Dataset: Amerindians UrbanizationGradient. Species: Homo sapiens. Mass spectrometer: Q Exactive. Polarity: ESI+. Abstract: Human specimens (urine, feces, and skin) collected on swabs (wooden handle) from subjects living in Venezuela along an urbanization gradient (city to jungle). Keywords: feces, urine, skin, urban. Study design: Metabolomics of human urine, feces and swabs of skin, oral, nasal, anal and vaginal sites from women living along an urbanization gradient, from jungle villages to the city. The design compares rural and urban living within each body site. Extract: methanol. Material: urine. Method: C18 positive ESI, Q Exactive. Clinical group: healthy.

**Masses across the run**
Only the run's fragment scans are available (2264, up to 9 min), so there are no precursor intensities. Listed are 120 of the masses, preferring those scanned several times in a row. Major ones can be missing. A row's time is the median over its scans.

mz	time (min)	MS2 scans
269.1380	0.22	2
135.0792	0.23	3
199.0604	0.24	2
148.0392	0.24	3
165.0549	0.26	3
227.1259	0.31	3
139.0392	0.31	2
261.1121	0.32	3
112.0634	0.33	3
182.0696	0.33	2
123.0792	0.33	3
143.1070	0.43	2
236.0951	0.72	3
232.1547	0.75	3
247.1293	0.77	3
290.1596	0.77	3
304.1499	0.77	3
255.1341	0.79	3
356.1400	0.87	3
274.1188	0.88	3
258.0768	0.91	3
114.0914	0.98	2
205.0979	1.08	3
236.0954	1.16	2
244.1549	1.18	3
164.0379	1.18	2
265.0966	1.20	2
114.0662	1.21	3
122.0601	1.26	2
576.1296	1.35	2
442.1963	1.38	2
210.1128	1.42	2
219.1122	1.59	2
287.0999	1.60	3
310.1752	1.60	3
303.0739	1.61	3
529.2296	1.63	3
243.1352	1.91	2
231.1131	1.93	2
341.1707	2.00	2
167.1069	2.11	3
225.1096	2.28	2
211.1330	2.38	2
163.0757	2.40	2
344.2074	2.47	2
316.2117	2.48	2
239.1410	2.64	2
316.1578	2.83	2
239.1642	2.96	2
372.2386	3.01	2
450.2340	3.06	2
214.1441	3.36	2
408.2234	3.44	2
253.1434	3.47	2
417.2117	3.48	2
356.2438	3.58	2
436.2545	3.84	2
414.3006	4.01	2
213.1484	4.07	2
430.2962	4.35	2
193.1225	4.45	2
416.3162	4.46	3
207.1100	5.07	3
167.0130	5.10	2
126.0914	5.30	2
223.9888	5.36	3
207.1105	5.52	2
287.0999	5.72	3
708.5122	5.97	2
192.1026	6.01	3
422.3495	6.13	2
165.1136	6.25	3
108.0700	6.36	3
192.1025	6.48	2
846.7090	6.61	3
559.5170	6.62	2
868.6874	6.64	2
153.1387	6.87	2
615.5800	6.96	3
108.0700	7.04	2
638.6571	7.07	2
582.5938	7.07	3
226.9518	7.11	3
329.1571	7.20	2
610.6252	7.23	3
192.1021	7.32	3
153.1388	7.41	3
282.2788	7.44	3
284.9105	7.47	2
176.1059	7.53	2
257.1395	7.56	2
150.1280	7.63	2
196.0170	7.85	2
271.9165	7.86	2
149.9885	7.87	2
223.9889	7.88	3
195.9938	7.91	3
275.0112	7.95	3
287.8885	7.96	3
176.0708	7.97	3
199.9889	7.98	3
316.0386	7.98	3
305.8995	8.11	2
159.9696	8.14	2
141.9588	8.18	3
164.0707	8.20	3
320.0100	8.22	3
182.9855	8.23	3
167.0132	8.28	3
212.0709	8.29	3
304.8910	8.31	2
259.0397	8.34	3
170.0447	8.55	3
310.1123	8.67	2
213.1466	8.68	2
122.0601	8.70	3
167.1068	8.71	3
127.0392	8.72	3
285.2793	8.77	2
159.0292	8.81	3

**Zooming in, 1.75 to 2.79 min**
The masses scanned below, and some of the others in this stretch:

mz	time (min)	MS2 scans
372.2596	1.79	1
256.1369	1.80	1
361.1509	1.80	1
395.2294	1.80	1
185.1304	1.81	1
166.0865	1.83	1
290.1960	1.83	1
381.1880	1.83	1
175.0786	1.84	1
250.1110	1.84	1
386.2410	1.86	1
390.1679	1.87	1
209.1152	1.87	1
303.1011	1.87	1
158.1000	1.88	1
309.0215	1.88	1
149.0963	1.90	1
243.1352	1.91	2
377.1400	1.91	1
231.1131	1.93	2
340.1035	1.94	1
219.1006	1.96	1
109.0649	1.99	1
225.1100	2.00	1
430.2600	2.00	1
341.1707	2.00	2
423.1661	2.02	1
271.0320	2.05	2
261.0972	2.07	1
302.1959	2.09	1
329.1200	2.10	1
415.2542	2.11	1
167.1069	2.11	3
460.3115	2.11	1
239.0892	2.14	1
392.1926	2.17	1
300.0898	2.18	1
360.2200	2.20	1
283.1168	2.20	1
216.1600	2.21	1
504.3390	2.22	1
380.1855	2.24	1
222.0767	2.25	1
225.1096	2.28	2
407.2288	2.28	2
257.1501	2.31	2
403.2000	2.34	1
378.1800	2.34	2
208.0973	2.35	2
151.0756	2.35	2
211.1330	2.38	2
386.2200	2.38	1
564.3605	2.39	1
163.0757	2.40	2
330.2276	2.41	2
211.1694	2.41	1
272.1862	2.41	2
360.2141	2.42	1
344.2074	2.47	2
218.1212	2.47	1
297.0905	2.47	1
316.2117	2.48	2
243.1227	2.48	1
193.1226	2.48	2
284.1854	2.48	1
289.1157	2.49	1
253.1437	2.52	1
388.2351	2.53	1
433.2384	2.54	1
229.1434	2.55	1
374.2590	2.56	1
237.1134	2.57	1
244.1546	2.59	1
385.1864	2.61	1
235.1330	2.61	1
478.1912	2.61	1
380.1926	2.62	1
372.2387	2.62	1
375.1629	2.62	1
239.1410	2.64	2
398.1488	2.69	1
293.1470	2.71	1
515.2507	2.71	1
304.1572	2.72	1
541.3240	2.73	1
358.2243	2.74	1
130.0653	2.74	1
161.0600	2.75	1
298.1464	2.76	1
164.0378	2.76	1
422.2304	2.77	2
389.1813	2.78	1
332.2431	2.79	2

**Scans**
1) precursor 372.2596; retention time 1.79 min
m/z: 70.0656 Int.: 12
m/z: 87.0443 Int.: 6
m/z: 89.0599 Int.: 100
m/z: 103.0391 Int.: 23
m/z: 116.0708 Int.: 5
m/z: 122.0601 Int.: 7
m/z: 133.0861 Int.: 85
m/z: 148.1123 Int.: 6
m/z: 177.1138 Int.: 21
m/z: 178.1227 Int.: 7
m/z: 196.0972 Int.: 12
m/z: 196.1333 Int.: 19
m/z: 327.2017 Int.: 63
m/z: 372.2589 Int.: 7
Ion C16H38NO8+, likely [M+NH4]+ of C16H34O8; structure open.
Peaks:
- 372.2589 C16H38NO8+ (precursor)
- 327.2017 C14H31O8+ (loss of C2H7N)
- 196.1333 C11H18NO2+
- 196.0972 C10H14NO3+
- 178.1227 C11H16NO+
- 133.0861 C6H13O3+
- 103.0391 C4H7O3+
- 89.0599 C4H9O2+
- 87.0443 C4H7O2+

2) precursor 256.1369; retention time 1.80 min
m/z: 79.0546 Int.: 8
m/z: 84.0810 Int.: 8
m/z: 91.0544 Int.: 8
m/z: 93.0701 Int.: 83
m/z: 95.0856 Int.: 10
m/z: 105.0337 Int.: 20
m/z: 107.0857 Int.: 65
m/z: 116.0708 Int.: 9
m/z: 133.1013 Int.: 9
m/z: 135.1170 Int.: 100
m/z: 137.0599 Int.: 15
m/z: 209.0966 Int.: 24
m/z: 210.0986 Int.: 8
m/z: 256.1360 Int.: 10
Best ion formula, uncertain: C13H22NO2S+.
Peaks:
- 256.1360 C13H22NO2S+ (precursor)
- 137.0599 C8H9O2+ (loss of C5H13NS)
- 135.1170 C10H15+ (loss of C3H7NO2S)
- 133.1013 C10H13+ (loss of C3H9NO2S)
- 116.0708 C5H10NO2+ (loss of C8H12S)
- 107.0857 C8H11+ (loss of C5H11NO2S)
- 105.0337 C7H5O+
- 95.0856 C7H11+ (loss of C6H11NO2S)
- 93.0701 C7H9+ (loss of C6H13NO2S)
- 91.0544 C7H7+ (loss of C6H15NO2S)
- 84.0810 C5H10N+ (loss of C8H12O2S)
- 79.0546 C6H7+ (loss of C7H15NO2S)

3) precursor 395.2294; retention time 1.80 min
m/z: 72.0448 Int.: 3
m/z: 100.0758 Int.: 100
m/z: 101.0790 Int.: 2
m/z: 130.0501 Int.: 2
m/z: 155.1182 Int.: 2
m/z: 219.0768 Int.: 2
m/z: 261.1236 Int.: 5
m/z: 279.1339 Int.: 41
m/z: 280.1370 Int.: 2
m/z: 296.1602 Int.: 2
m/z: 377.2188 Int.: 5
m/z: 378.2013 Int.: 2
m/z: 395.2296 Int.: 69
Formula candidates: C19H31N4O5+ 0.78. Top candidate: [M+H]+ of C19H30N4O5. If C19H31N4O5+: assigned product ions: 377.2188 C19H29N4O4+, 279.1339 C14H19N2O4+, 261.1236 C14H17N2O3+, 100.0758 C5H10NO+.

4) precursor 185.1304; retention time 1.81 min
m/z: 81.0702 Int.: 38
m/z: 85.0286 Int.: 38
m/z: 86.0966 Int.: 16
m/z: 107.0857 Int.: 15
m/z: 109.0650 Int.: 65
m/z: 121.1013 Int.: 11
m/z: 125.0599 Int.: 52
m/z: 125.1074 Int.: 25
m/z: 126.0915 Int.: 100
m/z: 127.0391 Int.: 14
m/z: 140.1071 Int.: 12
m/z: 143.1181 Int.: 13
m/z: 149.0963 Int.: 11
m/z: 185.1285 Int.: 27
Ion C9H17N2O2+, likely [M+H]+ of C9H16N2O2; structure open.
Peaks:
- 185.1285 C9H17N2O2+ (precursor)
- 143.1181 C7H15N2O+ (loss of C2H2O)
- 140.1071 C8H14NO+ (loss of CH3NO)
- 126.0915 C7H12NO+ (loss of C2H5NO)
- 125.1074 C7H13N2+ (loss of C2H4O2)
- 125.0599 C7H9O2+ (loss of C2H8N2)
- 109.0650 C7H9O+ (loss of C2H8N2O)
- 107.0857 C8H11+ (loss of CH6N2O2)
- 86.0966 C5H12N+ (loss of C4H5NO2)
- 85.0286 C4H5O2+ (loss of C5H12N2)
- 81.0702 C6H9+ (loss of C3H8N2O2)

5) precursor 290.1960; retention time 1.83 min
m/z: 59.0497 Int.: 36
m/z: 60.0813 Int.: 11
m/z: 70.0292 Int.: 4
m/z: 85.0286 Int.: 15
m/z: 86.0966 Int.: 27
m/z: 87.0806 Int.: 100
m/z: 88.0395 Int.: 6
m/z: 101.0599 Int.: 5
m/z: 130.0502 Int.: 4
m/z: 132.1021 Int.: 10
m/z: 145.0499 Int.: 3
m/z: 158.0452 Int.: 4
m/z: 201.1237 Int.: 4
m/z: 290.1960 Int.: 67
A weak lead: CAR 7:0;O, C14H27NO5, [M+H]+. A better scan would help confirm this.
Peaks:
- 290.1960 C14H28NO5+ (precursor)
- 132.1021 C6H14NO2+ (loss of C8H14O3)
- 101.0599 C5H9O2+ (loss of C9H19NO3)
- 88.0395 C3H6NO2+
- 87.0806 C5H11O+
- 86.0966 C5H12N+
- 85.0286 C4H5O2+
- 70.0292 C3H4NO+
- 60.0813 C3H10N+
- 59.0497 C3H7O+

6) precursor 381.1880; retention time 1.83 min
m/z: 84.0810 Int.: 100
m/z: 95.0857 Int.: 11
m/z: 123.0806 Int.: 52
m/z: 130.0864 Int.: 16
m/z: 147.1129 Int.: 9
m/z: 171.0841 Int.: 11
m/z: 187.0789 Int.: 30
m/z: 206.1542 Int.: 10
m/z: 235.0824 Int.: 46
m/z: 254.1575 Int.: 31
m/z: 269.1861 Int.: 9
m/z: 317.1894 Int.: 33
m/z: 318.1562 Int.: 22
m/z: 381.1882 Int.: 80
Low-mass fragments fit 95.0857 C7H11+, 84.0810 C5H10N+. Formula candidates: C16H33N2O4S2+ 0.17.

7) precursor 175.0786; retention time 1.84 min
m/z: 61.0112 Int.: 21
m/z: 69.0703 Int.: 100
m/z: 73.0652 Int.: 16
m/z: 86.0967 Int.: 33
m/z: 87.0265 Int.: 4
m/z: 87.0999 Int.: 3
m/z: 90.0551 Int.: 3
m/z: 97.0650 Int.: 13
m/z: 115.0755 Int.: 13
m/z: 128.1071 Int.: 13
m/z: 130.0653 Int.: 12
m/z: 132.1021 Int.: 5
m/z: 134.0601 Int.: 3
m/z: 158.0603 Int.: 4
Low-mass fragments fit 69.0703 C5H9+.

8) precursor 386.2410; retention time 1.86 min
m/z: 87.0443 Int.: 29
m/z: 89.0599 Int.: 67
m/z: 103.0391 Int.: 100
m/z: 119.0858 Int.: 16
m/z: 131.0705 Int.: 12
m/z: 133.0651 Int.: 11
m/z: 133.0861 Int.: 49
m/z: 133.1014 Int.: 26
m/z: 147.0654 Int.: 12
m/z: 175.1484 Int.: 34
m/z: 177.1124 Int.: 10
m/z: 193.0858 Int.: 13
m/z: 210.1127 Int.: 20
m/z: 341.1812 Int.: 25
Probably not a sample metabolite as such: magnesium adduct ion, MgC18H36NO6+.

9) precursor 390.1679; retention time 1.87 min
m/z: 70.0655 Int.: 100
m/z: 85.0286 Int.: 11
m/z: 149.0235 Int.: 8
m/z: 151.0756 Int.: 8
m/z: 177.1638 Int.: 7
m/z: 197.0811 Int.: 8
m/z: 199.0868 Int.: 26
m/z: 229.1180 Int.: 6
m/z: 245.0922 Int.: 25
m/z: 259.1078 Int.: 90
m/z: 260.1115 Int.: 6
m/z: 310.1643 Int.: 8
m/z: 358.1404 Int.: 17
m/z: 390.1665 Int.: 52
Losses from the precursor: CH4O to 358.1404. Low-mass fragments fit 85.0286 C4H5O2+, 70.0655 C4H8N+.

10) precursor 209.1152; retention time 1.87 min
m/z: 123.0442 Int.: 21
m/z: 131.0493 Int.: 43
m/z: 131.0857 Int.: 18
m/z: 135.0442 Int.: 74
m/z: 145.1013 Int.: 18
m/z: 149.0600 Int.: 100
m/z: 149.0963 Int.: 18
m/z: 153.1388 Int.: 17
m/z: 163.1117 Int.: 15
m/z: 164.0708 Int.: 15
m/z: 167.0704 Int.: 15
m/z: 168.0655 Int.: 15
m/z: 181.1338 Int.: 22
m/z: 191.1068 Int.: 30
No annotation.

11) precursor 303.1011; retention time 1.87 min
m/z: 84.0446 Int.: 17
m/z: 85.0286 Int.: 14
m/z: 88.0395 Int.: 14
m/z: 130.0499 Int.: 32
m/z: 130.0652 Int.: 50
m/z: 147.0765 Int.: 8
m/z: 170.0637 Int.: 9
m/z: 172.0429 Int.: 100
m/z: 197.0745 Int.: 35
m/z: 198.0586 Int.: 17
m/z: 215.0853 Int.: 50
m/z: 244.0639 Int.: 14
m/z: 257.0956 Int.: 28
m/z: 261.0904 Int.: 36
Ion C12H19N2O5S+, likely [M+H]+ of C12H18N2O5S; structure open.
Peaks:
- 261.0904 C10H17N2O4S+ (loss of C2H2O)
- 257.0956 C11H17N2O3S+ (loss of CH2O2)
- 244.0639 C10H14NO4S+ (loss of C2H5NO)
- 215.0853 C9H15N2O2S+ (loss of C3H4O3)
- 198.0586 C9H12NO2S+ (loss of C3H7NO3)
- 197.0745 C9H13N2OS+ (loss of C3H6O4)
- 172.0429 C7H10NO2S+ (loss of C5H9NO3)
- 170.0637 C8H12NOS+ (loss of C4H7NO4)
- 147.0765 C5H11N2O3+ (loss of C7H8O2S)
- 130.0652 C9H8N+
- 130.0499 C5H8NO3+ (loss of C7H11NO2S)
- 88.0395 C3H6NO2+
- 85.0286 C4H5O2+
- 84.0446 C4H6NO+

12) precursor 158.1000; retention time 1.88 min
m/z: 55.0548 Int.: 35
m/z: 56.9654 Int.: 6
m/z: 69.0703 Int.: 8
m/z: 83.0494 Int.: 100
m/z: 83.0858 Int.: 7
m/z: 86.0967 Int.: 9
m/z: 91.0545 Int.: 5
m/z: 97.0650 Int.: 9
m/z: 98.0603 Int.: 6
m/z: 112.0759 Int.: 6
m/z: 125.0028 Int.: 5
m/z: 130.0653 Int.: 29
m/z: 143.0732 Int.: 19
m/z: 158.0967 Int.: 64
Low-mass fragments fit 86.0967 C5H12N+, 83.0858 C6H11+, 69.0703 C5H9+, 55.0548 C4H7+.

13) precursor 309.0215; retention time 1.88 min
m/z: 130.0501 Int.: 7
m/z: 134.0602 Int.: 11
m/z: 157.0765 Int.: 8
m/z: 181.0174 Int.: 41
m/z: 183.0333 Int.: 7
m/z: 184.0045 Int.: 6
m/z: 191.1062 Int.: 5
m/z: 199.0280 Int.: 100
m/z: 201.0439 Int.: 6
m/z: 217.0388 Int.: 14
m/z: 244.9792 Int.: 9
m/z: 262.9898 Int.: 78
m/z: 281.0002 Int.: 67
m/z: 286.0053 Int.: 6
Probably not a sample metabolite as such: calcium adduct ion, CaC11H13N2O4S+.

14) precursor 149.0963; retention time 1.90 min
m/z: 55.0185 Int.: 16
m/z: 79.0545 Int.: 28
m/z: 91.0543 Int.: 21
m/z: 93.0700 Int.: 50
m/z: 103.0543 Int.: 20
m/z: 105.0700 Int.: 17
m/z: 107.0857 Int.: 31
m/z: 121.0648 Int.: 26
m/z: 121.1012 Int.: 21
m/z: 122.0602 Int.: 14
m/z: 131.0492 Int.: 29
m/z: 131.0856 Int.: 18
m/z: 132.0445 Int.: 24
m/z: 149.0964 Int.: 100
Losses from the precursor: CO to 121.1012, C2H4 to 121.0648, C2H2O to 107.0857, C2H6O to 103.0543. Low-mass fragments fit 131.0856 C10H11+, 121.1012 C9H13+, 107.0857 C8H11+, 105.0700 C8H9+, 103.0543 C8H7+, 93.0700 C7H9+, 91.0543 C7H7+, 79.0545 C6H7+, 55.0185 C3H3O+.

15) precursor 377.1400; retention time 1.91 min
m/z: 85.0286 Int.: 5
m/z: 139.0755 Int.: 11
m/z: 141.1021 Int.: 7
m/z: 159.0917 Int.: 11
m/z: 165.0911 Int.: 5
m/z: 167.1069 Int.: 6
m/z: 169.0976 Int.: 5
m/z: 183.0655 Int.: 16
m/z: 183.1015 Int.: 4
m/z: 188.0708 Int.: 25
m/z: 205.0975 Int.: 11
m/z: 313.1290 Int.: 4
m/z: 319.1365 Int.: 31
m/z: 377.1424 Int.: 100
Low-mass fragments fit 159.0917 C10H11N2+, 85.0286 C4H5O2+. Formula candidates: C16H21N6O3S+ 0.10.

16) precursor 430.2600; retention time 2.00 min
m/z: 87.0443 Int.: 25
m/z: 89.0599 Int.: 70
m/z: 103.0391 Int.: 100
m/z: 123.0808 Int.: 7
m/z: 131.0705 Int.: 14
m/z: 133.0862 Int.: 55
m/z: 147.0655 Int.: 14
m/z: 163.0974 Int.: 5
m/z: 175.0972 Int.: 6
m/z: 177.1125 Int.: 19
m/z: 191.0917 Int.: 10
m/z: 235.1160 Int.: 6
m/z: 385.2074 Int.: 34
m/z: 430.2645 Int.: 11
Probably not a sample metabolite as such: magnesium adduct ion, MgC16H39N4O6Na+.

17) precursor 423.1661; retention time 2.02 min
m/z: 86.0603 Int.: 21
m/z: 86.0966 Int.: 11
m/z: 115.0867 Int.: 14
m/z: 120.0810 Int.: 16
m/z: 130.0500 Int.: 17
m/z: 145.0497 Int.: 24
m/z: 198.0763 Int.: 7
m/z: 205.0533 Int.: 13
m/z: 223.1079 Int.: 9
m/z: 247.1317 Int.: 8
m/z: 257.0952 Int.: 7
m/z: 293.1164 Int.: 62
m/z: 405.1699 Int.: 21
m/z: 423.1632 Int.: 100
Low-mass fragments fit 130.0500 C5H8NO3+, 120.0810 C8H10N+, 115.0867 C5H11N2O+, 86.0966 C5H12N+, 86.0603 C4H8NO+. Formula candidates: C22H23N4O5+ 0.12.

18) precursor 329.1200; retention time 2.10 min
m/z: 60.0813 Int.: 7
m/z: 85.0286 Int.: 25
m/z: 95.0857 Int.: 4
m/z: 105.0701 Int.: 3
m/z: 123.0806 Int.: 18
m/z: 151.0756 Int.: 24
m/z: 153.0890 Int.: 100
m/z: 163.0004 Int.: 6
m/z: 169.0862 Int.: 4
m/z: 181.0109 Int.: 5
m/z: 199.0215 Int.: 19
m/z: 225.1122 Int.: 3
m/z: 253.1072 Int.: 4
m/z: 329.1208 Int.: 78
Best ion formula, uncertain: C13H22NaO8+.
Peaks:
- 329.1208 C13H22NaO8+ (precursor)
- 199.0215 C6H8NaO6+ (loss of C7H14O2)
- 181.0109 C6H6NaO5+ (loss of C7H16O3)
- 153.0890 C7H14NaO2+ (loss of C6H8O6)
- 151.0756 C9H11O2+
- 123.0806 C8H11O+
- 95.0857 C7H11+
- 85.0286 C4H5O2+

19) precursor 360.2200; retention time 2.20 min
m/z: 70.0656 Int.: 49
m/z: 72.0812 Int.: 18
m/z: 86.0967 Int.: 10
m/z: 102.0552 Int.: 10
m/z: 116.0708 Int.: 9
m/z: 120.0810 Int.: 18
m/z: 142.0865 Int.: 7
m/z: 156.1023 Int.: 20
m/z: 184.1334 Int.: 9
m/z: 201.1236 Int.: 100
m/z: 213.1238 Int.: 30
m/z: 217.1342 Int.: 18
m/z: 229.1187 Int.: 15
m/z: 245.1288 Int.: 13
Low-mass fragments fit 120.0810 C8H10N+, 116.0708 C5H10NO2+, 102.0552 C4H8NO2+, 86.0967 C5H12N+, 72.0812 C4H10N+, 70.0656 C4H8N+.

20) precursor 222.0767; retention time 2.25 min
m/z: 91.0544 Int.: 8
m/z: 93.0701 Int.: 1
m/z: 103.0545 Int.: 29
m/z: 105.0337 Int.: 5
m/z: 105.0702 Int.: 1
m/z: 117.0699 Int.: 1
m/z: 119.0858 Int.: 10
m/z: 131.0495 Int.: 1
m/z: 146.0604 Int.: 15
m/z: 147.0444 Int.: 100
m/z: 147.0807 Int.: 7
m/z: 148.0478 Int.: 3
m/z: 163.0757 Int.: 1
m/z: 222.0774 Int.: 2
Ion C11H12NO4+, likely [M+H]+ of C11H11NO4; structure open.
Structure candidates for C11H11NO4 [M+H]+, most likely first:
- 2-[(4-acetylbenzoyl)amino]acetic acid, CC(=O)c1ccc(C(=O)NCC(=O)O)cc1 0.24
- something else 0.76
Peaks:
- 222.0774 C11H12NO4+ (precursor)
- 147.0807 C10H11O+ (loss of CHNO3)
- 147.0444 C9H7O2+ (loss of C2H5NO2)
- 146.0604 C9H8NO+ (loss of C2H4O3)
- 119.0858 C9H11+ (loss of C2HNO4)
- 105.0337 C7H5O+ (loss of C4H7NO3)
- 103.0545 C8H7+ (loss of C3H5NO4)
- 91.0544 C7H7+ (loss of C4H5NO4)

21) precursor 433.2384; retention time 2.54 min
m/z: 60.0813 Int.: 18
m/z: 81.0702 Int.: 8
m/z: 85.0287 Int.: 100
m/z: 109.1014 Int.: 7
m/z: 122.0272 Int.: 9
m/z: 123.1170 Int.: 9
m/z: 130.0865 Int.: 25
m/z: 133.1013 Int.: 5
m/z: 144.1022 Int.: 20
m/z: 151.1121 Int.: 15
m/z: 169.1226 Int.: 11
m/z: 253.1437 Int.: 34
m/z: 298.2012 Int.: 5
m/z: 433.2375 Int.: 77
Ion C20H37N2O6S+, likely [M+H]+ of C20H36N2O6S; structure open.
Structure candidates for C20H36N2O6S [M+H]+, most likely first:
- CCCCCC=CC(CC(=O)OC(CC(=O)[O-])C[N+](C)(C)C)SCC(N)C(=O)O (in silico) 0.14
- CCCCCC=CC(CC(=O)OC(CCC(=O)[O-])[N+](C)(C)C)SCC(N)C(=O)O (in silico) 0.03
- something else 0.83
Peaks:
- 433.2375 C20H37N2O6S+ (precursor)
- 298.2012 C16H28NO4+ (loss of C4H9NO2S)
- 253.1437 C14H21O4+ (loss of C6H16N2O2S)
- 169.1226 C10H17O2+
- 151.1121 C10H15O+
- 144.1022 C7H14NO2+
- 133.1013 C10H13+
- 130.0865 C6H12NO2+
- 123.1170 C9H15+
- 122.0272 C3H8NO2S+
- 109.1014 C8H13+
- 85.0287 C4H5O2+
- 81.0702 C6H9+
- 60.0813 C3H10N+

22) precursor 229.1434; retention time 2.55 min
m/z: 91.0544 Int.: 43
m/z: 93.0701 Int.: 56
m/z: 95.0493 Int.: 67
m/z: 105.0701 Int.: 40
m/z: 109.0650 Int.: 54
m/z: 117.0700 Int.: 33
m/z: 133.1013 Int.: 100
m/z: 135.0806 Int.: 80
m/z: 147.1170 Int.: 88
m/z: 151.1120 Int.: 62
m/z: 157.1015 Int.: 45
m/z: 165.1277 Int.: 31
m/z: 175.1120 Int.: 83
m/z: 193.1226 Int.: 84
Level 4: C12H20O4 | [M+H]+.
Peaks:
- 193.1226 C12H17O2+ (loss of 2 H2O)
- 175.1120 C12H15O+ (loss of 3 H2O)
- 165.1277 C11H17O+ (loss of CH2O2 + H2O)
- 157.1015 C12H13+
- 151.1120 C10H15O+ (loss of C2H6O3)
- 147.1170 C11H15+
- 135.0806 C9H11O+
- 133.1013 C10H13+
- 117.0700 C9H9+
- 109.0650 C7H9O+ (loss of C5H12O3)
- 105.0701 C8H9+
- 95.0493 C6H7O+ (loss of C6H14O3)
- 93.0701 C7H9+ (loss of C5H12O4)
- 91.0544 C7H7+

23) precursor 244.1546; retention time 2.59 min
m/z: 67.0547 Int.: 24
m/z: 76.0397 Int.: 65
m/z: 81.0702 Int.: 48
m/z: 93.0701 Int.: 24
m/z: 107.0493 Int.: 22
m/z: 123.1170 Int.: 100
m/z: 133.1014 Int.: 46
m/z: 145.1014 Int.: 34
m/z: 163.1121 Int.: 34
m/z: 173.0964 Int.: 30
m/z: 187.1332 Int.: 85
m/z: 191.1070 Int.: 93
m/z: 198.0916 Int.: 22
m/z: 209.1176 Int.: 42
The ion is C12H22NO4+. Likely class: Carboxylic acids and derivatives.
Peaks:
- 209.1176 C12H17O3+ (loss of H2O + NH3)
- 191.1070 C12H15O2+ (loss of 2 H2O + NH3)
- 187.1332 C10H19O3+ (loss of C2H3NO)
- 173.0964 C12H13O+
- 163.1121 C11H15O+
- 145.1014 C11H13+
- 133.1014 C10H13+
- 123.1170 C9H15+ (loss of C3H7NO4)
- 107.0493 C7H7O+
- 93.0701 C7H9+ (loss of C5H13NO4)
- 81.0702 C6H9+ (loss of C6H13NO4)
- 76.0397 C2H6NO2+ (loss of C10H16O2)
- 67.0547 C5H7+ (loss of C7H15NO4)

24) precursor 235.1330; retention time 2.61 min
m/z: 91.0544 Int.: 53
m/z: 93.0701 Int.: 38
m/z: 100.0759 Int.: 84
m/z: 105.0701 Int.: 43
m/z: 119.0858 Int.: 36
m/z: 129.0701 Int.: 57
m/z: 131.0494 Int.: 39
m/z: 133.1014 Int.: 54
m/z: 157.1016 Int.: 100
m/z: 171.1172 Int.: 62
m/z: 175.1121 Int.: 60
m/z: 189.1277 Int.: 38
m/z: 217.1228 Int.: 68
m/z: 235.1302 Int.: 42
The ion is C14H19O3+.
Peaks:
- 217.1228 C14H17O2+ (loss of H2O)
- 189.1277 C13H17O+ (loss of CH2O2)
- 175.1121 C12H15O+ (loss of C2H4O2)
- 171.1172 C13H15+ (loss of CH2O2 + H2O)
- 157.1016 C12H13+ (loss of C2H6O3)
- 133.1014 C10H13+ (loss of C4H6O3)
- 131.0494 C9H7O+ (loss of C5H12O2)
- 129.0701 C10H9+ (loss of C4H10O3)
- 119.0858 C9H11+ (loss of C5H8O3)
- 105.0701 C8H9+ (loss of C6H10O3)
- 93.0701 C7H9+ (loss of C7H10O3)
- 91.0544 C7H7+ (loss of C7H12O3)

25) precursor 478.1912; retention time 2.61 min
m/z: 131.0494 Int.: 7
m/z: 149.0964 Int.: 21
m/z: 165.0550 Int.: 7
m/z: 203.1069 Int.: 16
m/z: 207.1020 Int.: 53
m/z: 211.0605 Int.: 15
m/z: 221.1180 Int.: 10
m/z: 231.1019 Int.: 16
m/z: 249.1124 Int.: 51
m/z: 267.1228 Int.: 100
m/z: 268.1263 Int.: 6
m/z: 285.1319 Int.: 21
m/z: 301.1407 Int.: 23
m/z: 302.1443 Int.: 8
Ion C20H32NO12+, likely [M+NH4]+ of C20H28O12; structure open.
Peaks:
- 285.1319 C14H21O6+ (loss of C6H11NO6)
- 267.1228 C14H19O5+
- 249.1124 C14H17O4+
- 231.1019 C14H15O3+
- 221.1180 C13H17O3+
- 211.0605 C10H11O5+
- 207.1020 C12H15O3+
- 203.1069 C13H15O2+
- 165.0550 C9H9O3+
- 149.0964 C10H13O+
- 131.0494 C9H7O+

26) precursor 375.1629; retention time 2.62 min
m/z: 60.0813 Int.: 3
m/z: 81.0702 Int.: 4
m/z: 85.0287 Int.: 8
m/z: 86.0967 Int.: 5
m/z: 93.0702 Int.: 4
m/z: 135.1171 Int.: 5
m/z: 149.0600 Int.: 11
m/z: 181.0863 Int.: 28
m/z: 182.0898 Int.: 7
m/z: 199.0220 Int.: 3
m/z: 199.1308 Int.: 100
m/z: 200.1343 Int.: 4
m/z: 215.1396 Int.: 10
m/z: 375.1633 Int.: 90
Losses from the precursor: C6H8O6 to 199.1308. Low-mass fragments fit 135.1171 C10H15+, 85.0287 C4H5O2+.

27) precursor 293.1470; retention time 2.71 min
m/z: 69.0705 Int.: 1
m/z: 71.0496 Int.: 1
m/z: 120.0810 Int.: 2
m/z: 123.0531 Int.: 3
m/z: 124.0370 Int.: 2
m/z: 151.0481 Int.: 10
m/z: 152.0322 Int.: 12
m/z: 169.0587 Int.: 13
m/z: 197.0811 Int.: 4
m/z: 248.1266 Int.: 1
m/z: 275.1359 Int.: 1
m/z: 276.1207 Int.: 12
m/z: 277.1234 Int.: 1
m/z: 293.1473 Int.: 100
A weak lead: FA 8:1 amide of glutamine, C13H22N2O4, [M+Na]+.
Peaks:
- 293.1473 C13H22N2NaO4+ (precursor)
- 276.1207 C13H19NNaO4+ (loss of NH3)
- 275.1359 C13H20N2NaO3+ (loss of H2O)
- 248.1266 C12H19NNaO3+ (loss of CH3NO)
- 197.0811 C10H13O4+ (loss of C3H9N2Na)
- 169.0587 C5H10N2NaO3+ (loss of C8H12O)
- 152.0322 C5H7NNaO3+ (loss of C8H15NO)
- 151.0481 C5H8N2NaO2+ (loss of C8H14O2)
- 124.0370 C4H7NNaO2+ (loss of C9H15NO2)
- 123.0531 C4H8N2NaO+ (loss of C9H14O3)
- 120.0810 C8H10N+ (loss of C5H12NNaO4)
- 71.0496 C4H7O+
- 69.0705 C5H9+

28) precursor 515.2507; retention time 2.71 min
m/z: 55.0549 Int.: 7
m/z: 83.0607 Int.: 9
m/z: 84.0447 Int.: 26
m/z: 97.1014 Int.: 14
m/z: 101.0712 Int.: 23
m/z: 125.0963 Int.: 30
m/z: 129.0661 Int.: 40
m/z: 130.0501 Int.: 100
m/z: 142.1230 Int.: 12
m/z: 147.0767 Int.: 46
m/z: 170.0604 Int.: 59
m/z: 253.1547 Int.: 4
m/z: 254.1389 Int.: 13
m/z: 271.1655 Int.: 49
Best ion formula, uncertain: C26H35N4O7+. Likely class: Carboxylic acids and derivatives.
Peaks:
- 271.1655 C13H23N2O4+
- 254.1389 C13H20NO4+
- 253.1547 C13H21N2O3+
- 170.0604 C11H8NO+
- 147.0767 C5H11N2O3+
- 142.1230 C8H16NO+
- 130.0501 C5H8NO3+
- 129.0661 C5H9N2O2+
- 125.0963 C8H13O+
- 101.0712 C4H9N2O+
- 97.1014 C7H13+
- 84.0447 C4H6NO+
- 83.0607 C4H7N2+
- 55.0549 C4H7+

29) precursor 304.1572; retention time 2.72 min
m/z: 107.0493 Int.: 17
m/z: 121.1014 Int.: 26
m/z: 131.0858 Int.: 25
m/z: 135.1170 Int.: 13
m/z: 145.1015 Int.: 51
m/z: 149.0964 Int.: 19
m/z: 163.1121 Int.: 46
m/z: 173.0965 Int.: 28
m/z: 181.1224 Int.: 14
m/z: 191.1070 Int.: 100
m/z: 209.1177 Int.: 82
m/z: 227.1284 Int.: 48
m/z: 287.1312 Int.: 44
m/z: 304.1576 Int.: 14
The ion is C14H26NO4S+. A better scan would help confirm this.
Peaks:
- 304.1576 C14H26NO4S+ (precursor)
- 287.1312 C14H23O4S+ (loss of NH3)
- 227.1284 C12H19O4+ (loss of C2H7NS)
- 209.1177 C12H17O3+
- 191.1070 C12H15O2+
- 181.1224 C11H17O2+ (loss of C3H9NO2S)
- 173.0965 C12H13O+
- 163.1121 C11H15O+
- 149.0964 C10H13O+
- 145.1015 C11H13+
- 135.1170 C10H15+ (loss of C4H11NO4S)
- 131.0858 C10H11+
- 121.1014 C9H13+ (loss of C5H13NO4S)
- 107.0493 C7H7O+

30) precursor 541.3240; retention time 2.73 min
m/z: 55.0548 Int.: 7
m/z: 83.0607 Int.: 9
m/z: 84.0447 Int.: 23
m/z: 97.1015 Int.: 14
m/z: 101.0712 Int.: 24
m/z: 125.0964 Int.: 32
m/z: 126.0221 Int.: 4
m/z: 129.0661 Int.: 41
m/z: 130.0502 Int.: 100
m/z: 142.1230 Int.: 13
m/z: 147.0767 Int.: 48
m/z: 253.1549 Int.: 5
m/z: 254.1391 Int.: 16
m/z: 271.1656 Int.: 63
Appears at about the same time as scan 27, and together they fit one molecule, C13H22N2O4, as [M+Na]+ there and [2M+H]+ here. The ion is then C26H45N4O8+.
Peaks:
- 271.1656 C13H23N2O4+
- 254.1391 C13H20NO4+
- 253.1549 C13H21N2O3+
- 147.0767 C5H11N2O3+
- 142.1230 C8H16NO+
- 130.0502 C5H8NO3+
- 129.0661 C5H9N2O2+
- 125.0964 C8H13O+
- 101.0712 C4H9N2O+
- 97.1015 C7H13+
- 84.0447 C4H6NO+
- 83.0607 C4H7N2+
- 55.0548 C4H7+

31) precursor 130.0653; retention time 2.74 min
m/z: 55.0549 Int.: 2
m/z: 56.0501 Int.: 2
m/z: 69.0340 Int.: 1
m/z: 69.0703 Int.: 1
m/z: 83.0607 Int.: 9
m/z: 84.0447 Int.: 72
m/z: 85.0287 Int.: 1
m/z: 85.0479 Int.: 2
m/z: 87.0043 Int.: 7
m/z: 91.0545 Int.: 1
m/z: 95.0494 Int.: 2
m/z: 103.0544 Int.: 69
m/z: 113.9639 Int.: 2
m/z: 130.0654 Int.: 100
The ion is C9H8N+. A better scan would help confirm this.

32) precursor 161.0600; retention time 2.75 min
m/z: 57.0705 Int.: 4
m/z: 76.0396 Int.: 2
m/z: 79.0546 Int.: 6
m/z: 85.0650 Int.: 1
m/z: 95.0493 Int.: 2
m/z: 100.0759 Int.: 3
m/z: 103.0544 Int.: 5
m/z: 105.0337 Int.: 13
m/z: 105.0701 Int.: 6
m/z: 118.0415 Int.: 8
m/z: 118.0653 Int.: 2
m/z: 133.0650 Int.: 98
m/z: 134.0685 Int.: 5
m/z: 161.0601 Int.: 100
Ion C10H9O2+, likely [M+H-H2O]+ of C10H10O3; structure open.
Structure candidates for C10H10O3 [M+H-H2O]+, most likely first:
- 3-Methoxycinnamic acid, COc1cccc(C=CC(=O)O)c1 0.10
- something else 0.90
Peaks:
- 161.0601 C10H9O2+ (precursor)
- 133.0650 C9H9O+ (loss of CO)
- 105.0701 C8H9+ (loss of C2O2)
- 105.0337 C7H5O+ (loss of C3H4O)
- 103.0544 C8H7+ (loss of C2H2O2)
- 79.0546 C6H7+ (loss of C4H2O2)

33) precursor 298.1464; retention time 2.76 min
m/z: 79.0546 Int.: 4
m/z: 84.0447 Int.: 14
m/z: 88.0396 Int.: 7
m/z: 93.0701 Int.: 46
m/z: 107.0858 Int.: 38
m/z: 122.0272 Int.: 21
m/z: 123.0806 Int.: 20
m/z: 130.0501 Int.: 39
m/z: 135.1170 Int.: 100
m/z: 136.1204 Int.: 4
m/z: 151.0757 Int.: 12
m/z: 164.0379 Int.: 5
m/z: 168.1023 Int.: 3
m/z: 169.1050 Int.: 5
Formula candidates: C15H24NO3S+ 0.54. Top candidate: [M+H]+ of C15H23NO3S. If C15H24NO3S+: assigned product ions: 169.1050 C10H17S+, 164.0379 C5H10NO3S+, 151.0757 C9H11O2+, 135.1170 C10H15+, 130.0501 C5H8NO3+, 123.0806 C8H11O+, 122.0272 C3H8NO2S+, 107.0858 C8H11+, 93.0701 C7H9+, 88.0396 C3H6NO2+, 84.0447 C4H6NO+, 79.0546 C6H7+.

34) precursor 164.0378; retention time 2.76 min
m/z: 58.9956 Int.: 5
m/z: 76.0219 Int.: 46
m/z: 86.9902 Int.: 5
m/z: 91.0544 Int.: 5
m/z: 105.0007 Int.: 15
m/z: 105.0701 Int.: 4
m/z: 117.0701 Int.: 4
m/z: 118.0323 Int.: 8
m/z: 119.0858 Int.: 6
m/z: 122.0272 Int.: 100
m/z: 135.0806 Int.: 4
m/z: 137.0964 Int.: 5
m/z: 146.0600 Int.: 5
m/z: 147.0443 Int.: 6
[M+H]+ of C5H9NO3S; best candidate, uncertain: N-acetyl-l-cysteine, CC(=O)NC(CS)C(=O)O. A better scan would help confirm this.
Structure candidates for C5H9NO3S [M+H]+, most likely first:
- N-acetyl-l-cysteine, CC(=O)NC(CS)C(=O)O 0.55
- something else 0.45
Peaks:
- 122.0272 C3H8NO2S+ (loss of C2H2O)
- 118.0323 C4H8NOS+ (loss of CH2O2)
- 105.0007 C3H5O2S+ (loss of C2H5NO)
- 86.9902 C3H3OS+ (loss of C2H7NO2)
- 76.0219 C2H6NS+ (loss of C3H4O3)
- 58.9956 C2H3S+ (loss of C3H7NO3)

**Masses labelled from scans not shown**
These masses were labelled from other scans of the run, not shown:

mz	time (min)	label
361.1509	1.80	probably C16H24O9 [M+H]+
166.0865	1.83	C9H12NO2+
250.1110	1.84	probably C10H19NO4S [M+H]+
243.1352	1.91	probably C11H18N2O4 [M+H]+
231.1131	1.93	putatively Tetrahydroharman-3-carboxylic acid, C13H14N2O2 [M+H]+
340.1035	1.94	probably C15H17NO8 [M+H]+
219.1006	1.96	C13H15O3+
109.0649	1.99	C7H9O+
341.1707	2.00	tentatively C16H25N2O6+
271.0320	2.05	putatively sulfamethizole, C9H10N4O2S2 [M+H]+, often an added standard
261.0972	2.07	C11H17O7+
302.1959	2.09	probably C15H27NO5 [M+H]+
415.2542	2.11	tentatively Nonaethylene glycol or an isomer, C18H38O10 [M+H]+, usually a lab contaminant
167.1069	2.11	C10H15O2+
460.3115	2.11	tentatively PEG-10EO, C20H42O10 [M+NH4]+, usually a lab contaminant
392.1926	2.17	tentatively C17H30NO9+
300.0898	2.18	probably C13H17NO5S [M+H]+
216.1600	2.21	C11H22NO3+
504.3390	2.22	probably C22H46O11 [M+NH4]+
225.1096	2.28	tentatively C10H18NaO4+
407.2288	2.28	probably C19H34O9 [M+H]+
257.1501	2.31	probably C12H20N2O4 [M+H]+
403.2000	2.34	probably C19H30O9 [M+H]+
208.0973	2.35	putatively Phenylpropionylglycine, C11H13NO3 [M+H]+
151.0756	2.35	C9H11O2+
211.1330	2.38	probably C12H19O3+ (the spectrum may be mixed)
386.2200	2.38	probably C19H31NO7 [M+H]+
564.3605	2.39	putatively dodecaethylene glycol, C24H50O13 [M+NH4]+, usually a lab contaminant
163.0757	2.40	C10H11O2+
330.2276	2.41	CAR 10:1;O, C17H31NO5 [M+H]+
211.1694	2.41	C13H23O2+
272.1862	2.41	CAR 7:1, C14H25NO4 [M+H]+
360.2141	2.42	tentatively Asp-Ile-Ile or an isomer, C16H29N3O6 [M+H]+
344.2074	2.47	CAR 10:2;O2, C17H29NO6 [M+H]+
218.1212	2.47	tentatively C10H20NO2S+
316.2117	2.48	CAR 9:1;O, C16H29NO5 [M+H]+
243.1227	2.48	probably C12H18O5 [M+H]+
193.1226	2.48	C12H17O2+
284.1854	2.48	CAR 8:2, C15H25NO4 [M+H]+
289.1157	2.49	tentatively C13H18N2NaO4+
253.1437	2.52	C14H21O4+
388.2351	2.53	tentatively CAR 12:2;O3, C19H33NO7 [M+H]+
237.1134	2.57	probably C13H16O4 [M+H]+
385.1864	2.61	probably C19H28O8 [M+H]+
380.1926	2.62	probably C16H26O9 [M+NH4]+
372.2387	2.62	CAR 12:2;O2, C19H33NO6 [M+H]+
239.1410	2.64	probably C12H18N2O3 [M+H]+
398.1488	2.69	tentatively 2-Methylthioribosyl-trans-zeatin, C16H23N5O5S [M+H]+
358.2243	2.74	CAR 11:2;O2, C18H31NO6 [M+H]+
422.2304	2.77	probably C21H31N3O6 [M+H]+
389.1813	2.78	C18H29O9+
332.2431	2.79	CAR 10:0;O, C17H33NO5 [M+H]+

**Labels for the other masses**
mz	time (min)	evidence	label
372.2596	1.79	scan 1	probably C16H34O8 [M+NH4]+
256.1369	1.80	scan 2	tentatively C13H22NO2S+
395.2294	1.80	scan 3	unknown
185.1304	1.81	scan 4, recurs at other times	probably C9H16N2O2 [M+H]+ (perhaps background, or a peak's tail)
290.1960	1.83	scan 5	tentatively CAR 7:0;O, C14H27NO5 [M+H]+
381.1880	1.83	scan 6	unknown
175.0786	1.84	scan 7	unknown
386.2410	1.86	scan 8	probably a magnesium adduct ion
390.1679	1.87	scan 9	unknown
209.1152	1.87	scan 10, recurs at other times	unknown (perhaps background, or a peak's tail)
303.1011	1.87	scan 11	probably C12H18N2O5S [M+H]+
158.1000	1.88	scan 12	unknown
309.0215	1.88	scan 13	probably a calcium adduct ion
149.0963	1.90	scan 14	unknown
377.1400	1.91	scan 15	unknown
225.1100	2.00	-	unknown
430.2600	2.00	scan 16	probably a magnesium adduct ion
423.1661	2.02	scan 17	unknown
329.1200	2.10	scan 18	tentatively C13H22NaO8+
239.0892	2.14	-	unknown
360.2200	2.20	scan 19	unknown
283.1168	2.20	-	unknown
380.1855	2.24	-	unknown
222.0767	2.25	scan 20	probably C11H11NO4 [M+H]+
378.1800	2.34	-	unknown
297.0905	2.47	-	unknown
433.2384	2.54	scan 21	probably C20H36N2O6S [M+H]+
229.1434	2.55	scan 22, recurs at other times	probably C12H20O4 [M+H]+ (perhaps background, or a peak's tail)
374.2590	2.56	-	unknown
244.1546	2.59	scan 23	C12H22NO4+
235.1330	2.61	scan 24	C14H19O3+
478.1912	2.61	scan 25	probably C20H28O12 [M+NH4]+
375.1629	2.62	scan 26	unknown
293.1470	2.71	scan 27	tentatively FA 8:1 amide of glutamine, C13H22N2O4 [M+Na]+
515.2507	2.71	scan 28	tentatively C26H35N4O7+
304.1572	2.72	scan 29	probably C14H26NO4S+
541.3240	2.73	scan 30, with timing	probably [2M+H]+ of the molecule that gives 293.1470 (tentatively FA 8:1 amide of glutamine)
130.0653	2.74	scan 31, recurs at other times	probably C9H8N+ (perhaps background, or a peak's tail)
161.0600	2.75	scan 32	probably C10H10O3 [M+H-H2O]+
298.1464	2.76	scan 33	unknown
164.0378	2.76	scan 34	tentatively N-acetyl-l-cysteine, C5H9NO3S [M+H]+

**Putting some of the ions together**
- At 2.71 min, 2 masses probably come from one molecule, tentatively FA 8:1 amide of glutamine (C13H22N2O4): 293.1470 [M+Na]+ and 541.3240 [2M+H]+.